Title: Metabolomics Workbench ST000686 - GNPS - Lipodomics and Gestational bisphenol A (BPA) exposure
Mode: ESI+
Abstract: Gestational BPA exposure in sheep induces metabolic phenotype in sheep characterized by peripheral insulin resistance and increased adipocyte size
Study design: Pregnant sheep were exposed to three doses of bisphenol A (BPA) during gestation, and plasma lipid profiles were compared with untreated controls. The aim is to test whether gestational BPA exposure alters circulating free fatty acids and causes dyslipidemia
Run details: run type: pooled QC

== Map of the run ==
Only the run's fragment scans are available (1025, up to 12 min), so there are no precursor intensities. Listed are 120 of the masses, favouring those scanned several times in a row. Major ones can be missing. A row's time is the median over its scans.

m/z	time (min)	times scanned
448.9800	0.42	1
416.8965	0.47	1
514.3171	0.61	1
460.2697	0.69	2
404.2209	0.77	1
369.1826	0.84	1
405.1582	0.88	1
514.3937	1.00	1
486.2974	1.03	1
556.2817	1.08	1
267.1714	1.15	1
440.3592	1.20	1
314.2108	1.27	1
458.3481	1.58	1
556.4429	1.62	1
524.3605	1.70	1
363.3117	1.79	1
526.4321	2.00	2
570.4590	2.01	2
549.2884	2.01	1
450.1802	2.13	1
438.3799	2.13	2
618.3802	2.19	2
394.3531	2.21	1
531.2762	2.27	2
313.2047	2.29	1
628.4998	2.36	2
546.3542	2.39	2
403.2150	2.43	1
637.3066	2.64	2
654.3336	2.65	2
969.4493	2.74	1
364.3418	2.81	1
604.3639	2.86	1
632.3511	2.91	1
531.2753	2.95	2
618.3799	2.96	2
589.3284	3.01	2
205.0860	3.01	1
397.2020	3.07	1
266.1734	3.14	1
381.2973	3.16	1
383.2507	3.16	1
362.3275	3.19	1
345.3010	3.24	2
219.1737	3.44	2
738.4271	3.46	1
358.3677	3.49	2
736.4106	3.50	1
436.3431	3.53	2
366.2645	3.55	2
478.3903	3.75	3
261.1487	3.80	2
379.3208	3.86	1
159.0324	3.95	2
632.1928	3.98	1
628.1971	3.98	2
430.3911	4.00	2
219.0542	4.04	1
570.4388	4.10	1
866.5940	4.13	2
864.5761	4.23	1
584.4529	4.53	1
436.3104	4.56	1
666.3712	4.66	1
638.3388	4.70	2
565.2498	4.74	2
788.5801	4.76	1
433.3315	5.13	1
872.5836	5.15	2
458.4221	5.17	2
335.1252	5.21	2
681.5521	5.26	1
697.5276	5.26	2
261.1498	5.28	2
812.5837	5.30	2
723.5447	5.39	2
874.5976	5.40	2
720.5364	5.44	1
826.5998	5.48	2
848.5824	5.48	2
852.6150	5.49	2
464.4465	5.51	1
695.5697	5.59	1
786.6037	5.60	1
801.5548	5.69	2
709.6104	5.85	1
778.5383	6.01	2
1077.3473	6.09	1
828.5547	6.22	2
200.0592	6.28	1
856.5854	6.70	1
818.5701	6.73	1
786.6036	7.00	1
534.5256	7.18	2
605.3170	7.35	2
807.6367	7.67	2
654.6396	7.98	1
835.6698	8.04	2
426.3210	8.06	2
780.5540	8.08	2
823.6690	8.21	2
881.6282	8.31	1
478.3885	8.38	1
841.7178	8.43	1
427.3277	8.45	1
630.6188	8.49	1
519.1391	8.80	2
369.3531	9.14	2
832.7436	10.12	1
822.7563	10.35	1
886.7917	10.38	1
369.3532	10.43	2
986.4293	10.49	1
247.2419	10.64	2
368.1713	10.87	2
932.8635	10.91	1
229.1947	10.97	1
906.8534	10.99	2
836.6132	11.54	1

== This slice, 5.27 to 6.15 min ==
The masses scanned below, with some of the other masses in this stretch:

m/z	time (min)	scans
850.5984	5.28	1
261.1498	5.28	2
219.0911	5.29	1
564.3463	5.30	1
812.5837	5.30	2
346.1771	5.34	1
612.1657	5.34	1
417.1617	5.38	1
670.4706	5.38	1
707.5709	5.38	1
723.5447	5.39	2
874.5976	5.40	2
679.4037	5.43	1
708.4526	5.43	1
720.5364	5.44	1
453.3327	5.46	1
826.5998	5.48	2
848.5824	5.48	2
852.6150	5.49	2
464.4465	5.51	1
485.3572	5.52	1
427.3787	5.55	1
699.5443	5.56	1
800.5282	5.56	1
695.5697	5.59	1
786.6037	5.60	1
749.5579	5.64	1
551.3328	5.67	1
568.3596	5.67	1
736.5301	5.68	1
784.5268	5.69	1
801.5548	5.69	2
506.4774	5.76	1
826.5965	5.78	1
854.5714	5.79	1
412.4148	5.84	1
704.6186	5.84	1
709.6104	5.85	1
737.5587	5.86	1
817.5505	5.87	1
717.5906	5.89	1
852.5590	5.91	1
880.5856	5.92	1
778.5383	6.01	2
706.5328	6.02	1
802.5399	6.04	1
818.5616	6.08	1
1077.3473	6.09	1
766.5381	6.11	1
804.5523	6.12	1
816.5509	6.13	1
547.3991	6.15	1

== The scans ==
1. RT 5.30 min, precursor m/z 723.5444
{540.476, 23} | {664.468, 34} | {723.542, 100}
A weak lead: SM 34:2;O2, C39H77N2O6P, [M+Na]+.
Peak formulas, by exact mass: 664.468 = C36H68NNaO6P+; 723.542 = C39H77N2NaO6P+ (precursor)

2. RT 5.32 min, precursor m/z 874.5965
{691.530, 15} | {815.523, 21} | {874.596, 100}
A weak lead: PC 40:5;O, C48H86NO9P, [M+Na]+.
Peak formulas, by exact mass: 815.523 = C45H77NaO9P+; 874.596 = C48H86NNaO9P+ (precursor)

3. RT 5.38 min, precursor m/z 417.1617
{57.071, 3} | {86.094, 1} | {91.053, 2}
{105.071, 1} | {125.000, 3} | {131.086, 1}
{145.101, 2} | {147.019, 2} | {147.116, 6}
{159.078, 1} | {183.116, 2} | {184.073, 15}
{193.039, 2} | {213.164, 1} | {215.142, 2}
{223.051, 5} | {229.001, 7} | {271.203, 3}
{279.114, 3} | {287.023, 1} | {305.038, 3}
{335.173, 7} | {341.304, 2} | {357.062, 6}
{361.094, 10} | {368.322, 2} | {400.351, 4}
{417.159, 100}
Small ions: 145.101 C11H13+, 131.086 C10H11+, 105.071 C8H9+, 57.071 C4H9+. Formula: undetermined. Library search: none.

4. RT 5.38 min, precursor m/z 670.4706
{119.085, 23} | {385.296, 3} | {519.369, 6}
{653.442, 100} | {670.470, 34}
Likely formula C40H60O7 ([M+NH4]+, ion C40H64NO7+).
Peak formulas, by exact mass: 119.085 = C9H11+; 519.369 = C31H51O6+; 653.442 = C40H61O7+; 670.470 = C40H64NO7+ (precursor)

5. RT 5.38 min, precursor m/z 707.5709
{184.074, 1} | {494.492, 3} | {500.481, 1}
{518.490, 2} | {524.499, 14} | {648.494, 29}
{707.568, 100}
Mass differences fit C3H9N to 648.494. Candidate ion formulas, none certain: C38H80N2O7P+, score 0.13; C45H75N2O4+, score 0.08. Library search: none.

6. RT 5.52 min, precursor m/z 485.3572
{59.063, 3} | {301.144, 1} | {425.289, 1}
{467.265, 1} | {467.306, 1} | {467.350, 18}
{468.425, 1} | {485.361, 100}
Candidate ion formulas, none certain: C26H49N2O6+, score 0.41. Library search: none.

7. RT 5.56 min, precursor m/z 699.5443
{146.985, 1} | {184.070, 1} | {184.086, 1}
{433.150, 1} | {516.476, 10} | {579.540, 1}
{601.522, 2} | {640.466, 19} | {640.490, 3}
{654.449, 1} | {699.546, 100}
Likely formula C37H77N2O6P ([M+Na]+, ion C37H77N2NaO6P+).
Peak formulas, by exact mass: 146.985 = C4H4O4P+; 640.466 = C34H68NNaO6P+; 699.546 = C37H77N2NaO6P+ (precursor)

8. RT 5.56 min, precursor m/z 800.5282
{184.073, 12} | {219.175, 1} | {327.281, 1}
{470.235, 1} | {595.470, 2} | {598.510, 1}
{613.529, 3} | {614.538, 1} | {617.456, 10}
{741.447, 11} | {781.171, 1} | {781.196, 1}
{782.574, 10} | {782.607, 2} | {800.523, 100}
Tentative composition C44H76NNaO8P+. A better scan would help confirm this.
Peak formulas, by exact mass: 219.175 = C15H23O+; 741.447 = C41H67NaO8P+; 800.523 = C44H76NNaO8P+ (precursor)

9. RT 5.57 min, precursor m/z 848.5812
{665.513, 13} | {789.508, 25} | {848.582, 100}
Probably PC 38:4;O, C46H84NO9P, as [M+Na]+.
Peak formulas, by exact mass: 789.508 = C43H75NaO9P+; 848.582 = C46H84NNaO9P+ (precursor)

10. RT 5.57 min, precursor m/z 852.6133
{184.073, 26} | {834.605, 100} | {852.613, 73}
This mass peaks at the same time as that of scan 2, and the two masses fit one molecule, C48H86NO9P, as [M+Na]+ there and [M+H]+ here. That would make the ion C48H87NO9P+.
Peak formulas, by exact mass: 184.073 = C5H15NO4P+; 834.605 = C48H85NO8P+; 852.613 = C48H87NO9P+ (precursor)

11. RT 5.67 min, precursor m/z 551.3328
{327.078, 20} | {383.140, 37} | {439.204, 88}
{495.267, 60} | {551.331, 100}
Likely formula C34H47O4P ([M+H]+, ion C34H48O4P+). A better scan would help confirm this.
Ranked candidates for C34H47O4P [M+H]+: bis(2,4-ditert-butylphenyl) phenyl phosphate, CC(C)(C)c1ccc(OP(=O)(Oc2ccccc2)Oc2ccc(C(C)(C)C)cc2C(C)(C)C)c(C(C)(C)C)c1, p=0.44; something else, p=0.56
Peak formulas, by exact mass: 327.078 = C18H16O4P+; 383.140 = C22H24O4P+; 439.204 = C26H32O4P+; 495.267 = C30H40O4P+; 551.331 = C34H48O4P+ (precursor)

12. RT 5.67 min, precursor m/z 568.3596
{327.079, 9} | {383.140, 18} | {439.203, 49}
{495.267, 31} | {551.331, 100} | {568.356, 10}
Appears at about the same time as scan 11, and the two masses fit one molecule, C34H47O4P, as [M+H]+ there and [M+NH4]+ here. So this ion is probably C34H51NO4P+.
Ranked candidates for C34H47O4P [M+NH4]+: bis(2,4-ditert-butylphenyl) phenyl phosphate, CC(C)(C)c1ccc(OP(=O)(Oc2ccccc2)Oc2ccc(C(C)(C)C)cc2C(C)(C)C)c(C(C)(C)C)c1, p=0.22; CC(C)(C)c1ccc(OP(=O)(Oc2ccc(C(C)(C)C)cc2)Oc2ccc(C(C)(C)C)cc2C(C)(C)C)cc1 (in silico), p=0.12; something else, p=0.66
Peak formulas, by exact mass: 327.079 = C18H16O4P+; 383.140 = C22H24O4P+; 439.203 = C26H32O4P+; 495.267 = C30H40O4P+; 551.331 = C34H48O4P+; 568.356 = C34H51NO4P+ (precursor)

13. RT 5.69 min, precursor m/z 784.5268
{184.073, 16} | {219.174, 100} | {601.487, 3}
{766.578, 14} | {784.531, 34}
Likely formula C48H69N3O6 ([M+H]+, ion C48H70N3O6+). Class: Benzene and substituted derivatives.
Peak formulas, by exact mass: 219.174 = C15H23O+; 784.531 = C48H70N3O6+ (precursor)

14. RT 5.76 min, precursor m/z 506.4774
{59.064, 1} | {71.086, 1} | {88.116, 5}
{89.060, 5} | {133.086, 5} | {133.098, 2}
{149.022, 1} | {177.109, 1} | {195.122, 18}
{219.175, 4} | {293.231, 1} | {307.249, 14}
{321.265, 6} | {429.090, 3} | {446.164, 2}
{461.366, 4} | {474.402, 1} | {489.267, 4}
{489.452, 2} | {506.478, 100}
Mass differences fit NH3 to 489.452. Small ions: 89.060 C4H9O2+, 71.086 C5H11+. Possible markers: 89.060 (polyethylene glycol unit). Formula: undetermined. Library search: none.

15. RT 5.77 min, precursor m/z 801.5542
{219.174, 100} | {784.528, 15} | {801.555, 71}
Comes out with scan 13, and together they fit one molecule, C48H69N3O6, as [M+H]+ there and [M+NH4]+ here. [M+NH4]+ of C48H69N3O6; best candidate, uncertain: Irganox 3114, CC(C)(C)c1cc(Cn2c(=O)n(Cc3cc(C(C)(C)C)c(O)c(C(C)(C)C)c3)c(=O)n(Cc3cc(C(C)(C)C)c(O)c(C(C)(C)C)c3)c2=O)cc(C(C)(C)C)c1O.
Ranked candidates for C48H69N3O6 [M+NH4]+: Irganox 3114, CC(C)(C)c1cc(Cn2c(=O)n(Cc3cc(C(C)(C)C)c(O)c(C(C)(C)C)c3)c(=O)n(Cc3cc(C(C)(C)C)c(O)c(C(C)(C)C)c3)c2=O)cc(C(C)(C)C)c1O, p=0.65; something else, p=0.35
Peak formulas, by exact mass: 219.174 = C15H23O+; 784.528 = C48H70N3O6+; 801.555 = C48H73N4O6+ (precursor)

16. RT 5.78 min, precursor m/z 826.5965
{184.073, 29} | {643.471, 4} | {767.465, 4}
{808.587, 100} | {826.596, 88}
Likely formula C46H84NO9P ([M+H]+, ion C46H85NO9P+). A better scan would help confirm this.
Peak formulas, by exact mass: 184.073 = C5H15NO4P+; 808.587 = C46H83NO8P+; 826.596 = C46H85NO9P+ (precursor)

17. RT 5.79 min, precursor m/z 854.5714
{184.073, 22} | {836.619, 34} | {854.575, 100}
Tentative composition C50H81NO8P+.

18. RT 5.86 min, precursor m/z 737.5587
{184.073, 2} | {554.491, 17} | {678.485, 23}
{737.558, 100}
Likely formula C40H79N2O6P ([M+Na]+, ion C40H79N2NaO6P+).
Peak formulas, by exact mass: 678.485 = C37H70NNaO6P+; 737.558 = C40H79N2NaO6P+ (precursor)

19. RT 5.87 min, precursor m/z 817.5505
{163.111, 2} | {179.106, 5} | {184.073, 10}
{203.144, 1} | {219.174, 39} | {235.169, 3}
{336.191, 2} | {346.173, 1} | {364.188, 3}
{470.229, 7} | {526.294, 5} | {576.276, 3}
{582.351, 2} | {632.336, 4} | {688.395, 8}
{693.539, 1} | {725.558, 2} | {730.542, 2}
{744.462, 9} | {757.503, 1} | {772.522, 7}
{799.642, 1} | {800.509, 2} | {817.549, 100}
Tentative composition C48H73N4O7+.
Peak formulas, by exact mass: 163.111 = C11H15O+; 179.106 = C11H15O2+; 219.174 = C15H23O+; 235.169 = C15H23O2+; 336.191 = C17H26N3O4+; 632.336 = C36H46N3O7+; 688.395 = C40H54N3O7+; 744.462 = C44H62N3O7+; 772.522 = C47H70N3O6+; 817.549 = C48H73N4O7+ (precursor)

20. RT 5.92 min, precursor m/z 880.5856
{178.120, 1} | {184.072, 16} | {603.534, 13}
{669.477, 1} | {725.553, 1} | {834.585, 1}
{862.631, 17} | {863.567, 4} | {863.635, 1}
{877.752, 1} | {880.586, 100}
Tentative composition C45H87NO13P+.
Peak formulas, by exact mass: 184.072 = C5H15NO4P+; 603.534 = C39H71O4+; 834.585 = C44H85NO11P+; 863.567 = C45H84O13P+; 880.586 = C45H87NO13P+ (precursor)

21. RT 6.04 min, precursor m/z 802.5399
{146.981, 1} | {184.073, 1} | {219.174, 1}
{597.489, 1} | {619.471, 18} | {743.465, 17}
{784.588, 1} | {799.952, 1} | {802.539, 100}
Probably PC 36:5, C44H78NO8P, as [M+Na]+.
Peak formulas, by exact mass: 146.981 = C2H5NaO4P+; 219.174 = C15H23O+; 743.465 = C41H69NaO8P+; 802.539 = C44H78NNaO8P+ (precursor)

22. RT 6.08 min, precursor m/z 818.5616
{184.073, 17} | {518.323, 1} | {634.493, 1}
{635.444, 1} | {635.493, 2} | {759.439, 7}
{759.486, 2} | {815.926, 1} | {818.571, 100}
Tentative composition C45H80NNaO8P+. What was isolated is the M+2 isotope of that ion.

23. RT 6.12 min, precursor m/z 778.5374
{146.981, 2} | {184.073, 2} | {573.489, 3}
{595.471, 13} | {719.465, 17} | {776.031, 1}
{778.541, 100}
Tentative composition C42H78NNaO8P+.
Peak formulas, by exact mass: 146.981 = C2H5NaO4P+; 719.465 = C39H69NaO8P+; 778.541 = C42H78NNaO8P+ (precursor)

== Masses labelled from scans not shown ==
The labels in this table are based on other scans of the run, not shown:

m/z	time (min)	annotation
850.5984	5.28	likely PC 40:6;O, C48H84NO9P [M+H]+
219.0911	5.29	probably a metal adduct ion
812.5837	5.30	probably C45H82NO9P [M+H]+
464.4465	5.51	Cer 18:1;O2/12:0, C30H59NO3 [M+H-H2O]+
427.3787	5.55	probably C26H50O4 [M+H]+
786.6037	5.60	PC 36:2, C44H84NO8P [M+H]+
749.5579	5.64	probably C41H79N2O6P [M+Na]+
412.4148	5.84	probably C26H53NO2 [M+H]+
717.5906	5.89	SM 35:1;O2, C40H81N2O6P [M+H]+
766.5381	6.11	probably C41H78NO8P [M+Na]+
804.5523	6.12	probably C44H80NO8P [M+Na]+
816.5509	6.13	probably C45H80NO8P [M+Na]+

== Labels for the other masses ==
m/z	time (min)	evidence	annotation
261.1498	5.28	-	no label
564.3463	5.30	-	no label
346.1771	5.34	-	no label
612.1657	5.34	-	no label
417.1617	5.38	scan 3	no label
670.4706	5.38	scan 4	probably C40H60O7 [M+NH4]+
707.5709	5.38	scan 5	no label
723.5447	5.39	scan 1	tentatively SM 34:2;O2, C39H77N2O6P [M+Na]+
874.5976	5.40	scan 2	tentatively PC 40:5;O, C48H86NO9P [M+Na]+
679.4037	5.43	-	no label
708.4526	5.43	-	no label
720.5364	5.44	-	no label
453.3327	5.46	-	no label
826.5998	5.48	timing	probably [M+H]+ of the molecule that gives 848.5824 (likely PC 38:4;O)
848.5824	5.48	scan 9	likely PC 38:4;O, C46H84NO9P [M+Na]+
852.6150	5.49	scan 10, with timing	probably [M+H]+ of the molecule that gives 874.5976 (tentatively PC 40:5;O)
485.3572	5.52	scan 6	no label
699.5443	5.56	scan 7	probably C37H77N2O6P [M+Na]+
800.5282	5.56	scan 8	tentatively C44H76NNaO8P+
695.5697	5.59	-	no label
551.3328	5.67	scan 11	probably C34H47O4P [M+H]+
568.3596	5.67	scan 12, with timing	probably [M+NH4]+ of the molecule that gives 551.3328 (C34H47O4P)
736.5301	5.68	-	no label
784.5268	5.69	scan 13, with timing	probably [M+H]+ of the molecule that gives 801.5548 (tentatively Irganox 3114), usually a lab contaminant
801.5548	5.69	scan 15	tentatively Irganox 3114, C48H69N3O6 [M+NH4]+, usually a lab contaminant
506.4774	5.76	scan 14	no label
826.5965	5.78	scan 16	probably C46H84NO9P [M+H]+
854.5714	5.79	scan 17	tentatively C50H81NO8P+
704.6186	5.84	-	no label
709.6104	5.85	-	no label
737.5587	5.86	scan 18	probably C40H79N2O6P [M+Na]+
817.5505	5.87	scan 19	tentatively C48H73N4O7+
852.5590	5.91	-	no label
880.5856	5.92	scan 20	tentatively C45H87NO13P+
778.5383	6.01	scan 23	tentatively C42H78NNaO8P+
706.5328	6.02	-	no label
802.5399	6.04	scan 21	likely PC 36:5, C44H78NO8P [M+Na]+
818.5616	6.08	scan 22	perhaps an isotope peak of C45H80NNaO8P+
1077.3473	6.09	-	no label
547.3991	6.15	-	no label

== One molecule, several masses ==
- At 5.40 min, 2 masses probably come from one molecule, tentatively PC 40:5;O (C48H86NO9P): 874.5976 [M+Na]+ and 852.6150 [M+H]+.
- At 5.48 min, 2 masses probably come from one molecule, likely PC 38:4;O (C46H84NO9P): 848.5824 [M+Na]+ and 826.5998 [M+H]+.
- At 5.67 min, 2 masses probably come from one molecule, C34H47O4P: 551.3328 [M+H]+ and 568.3596 [M+NH4]+.
- At 5.69 min, 2 masses probably come from one molecule, tentatively Irganox 3114 (C48H69N3O6), usually a lab contaminant: 801.5548 [M+NH4]+ and 784.5268 [M+H]+.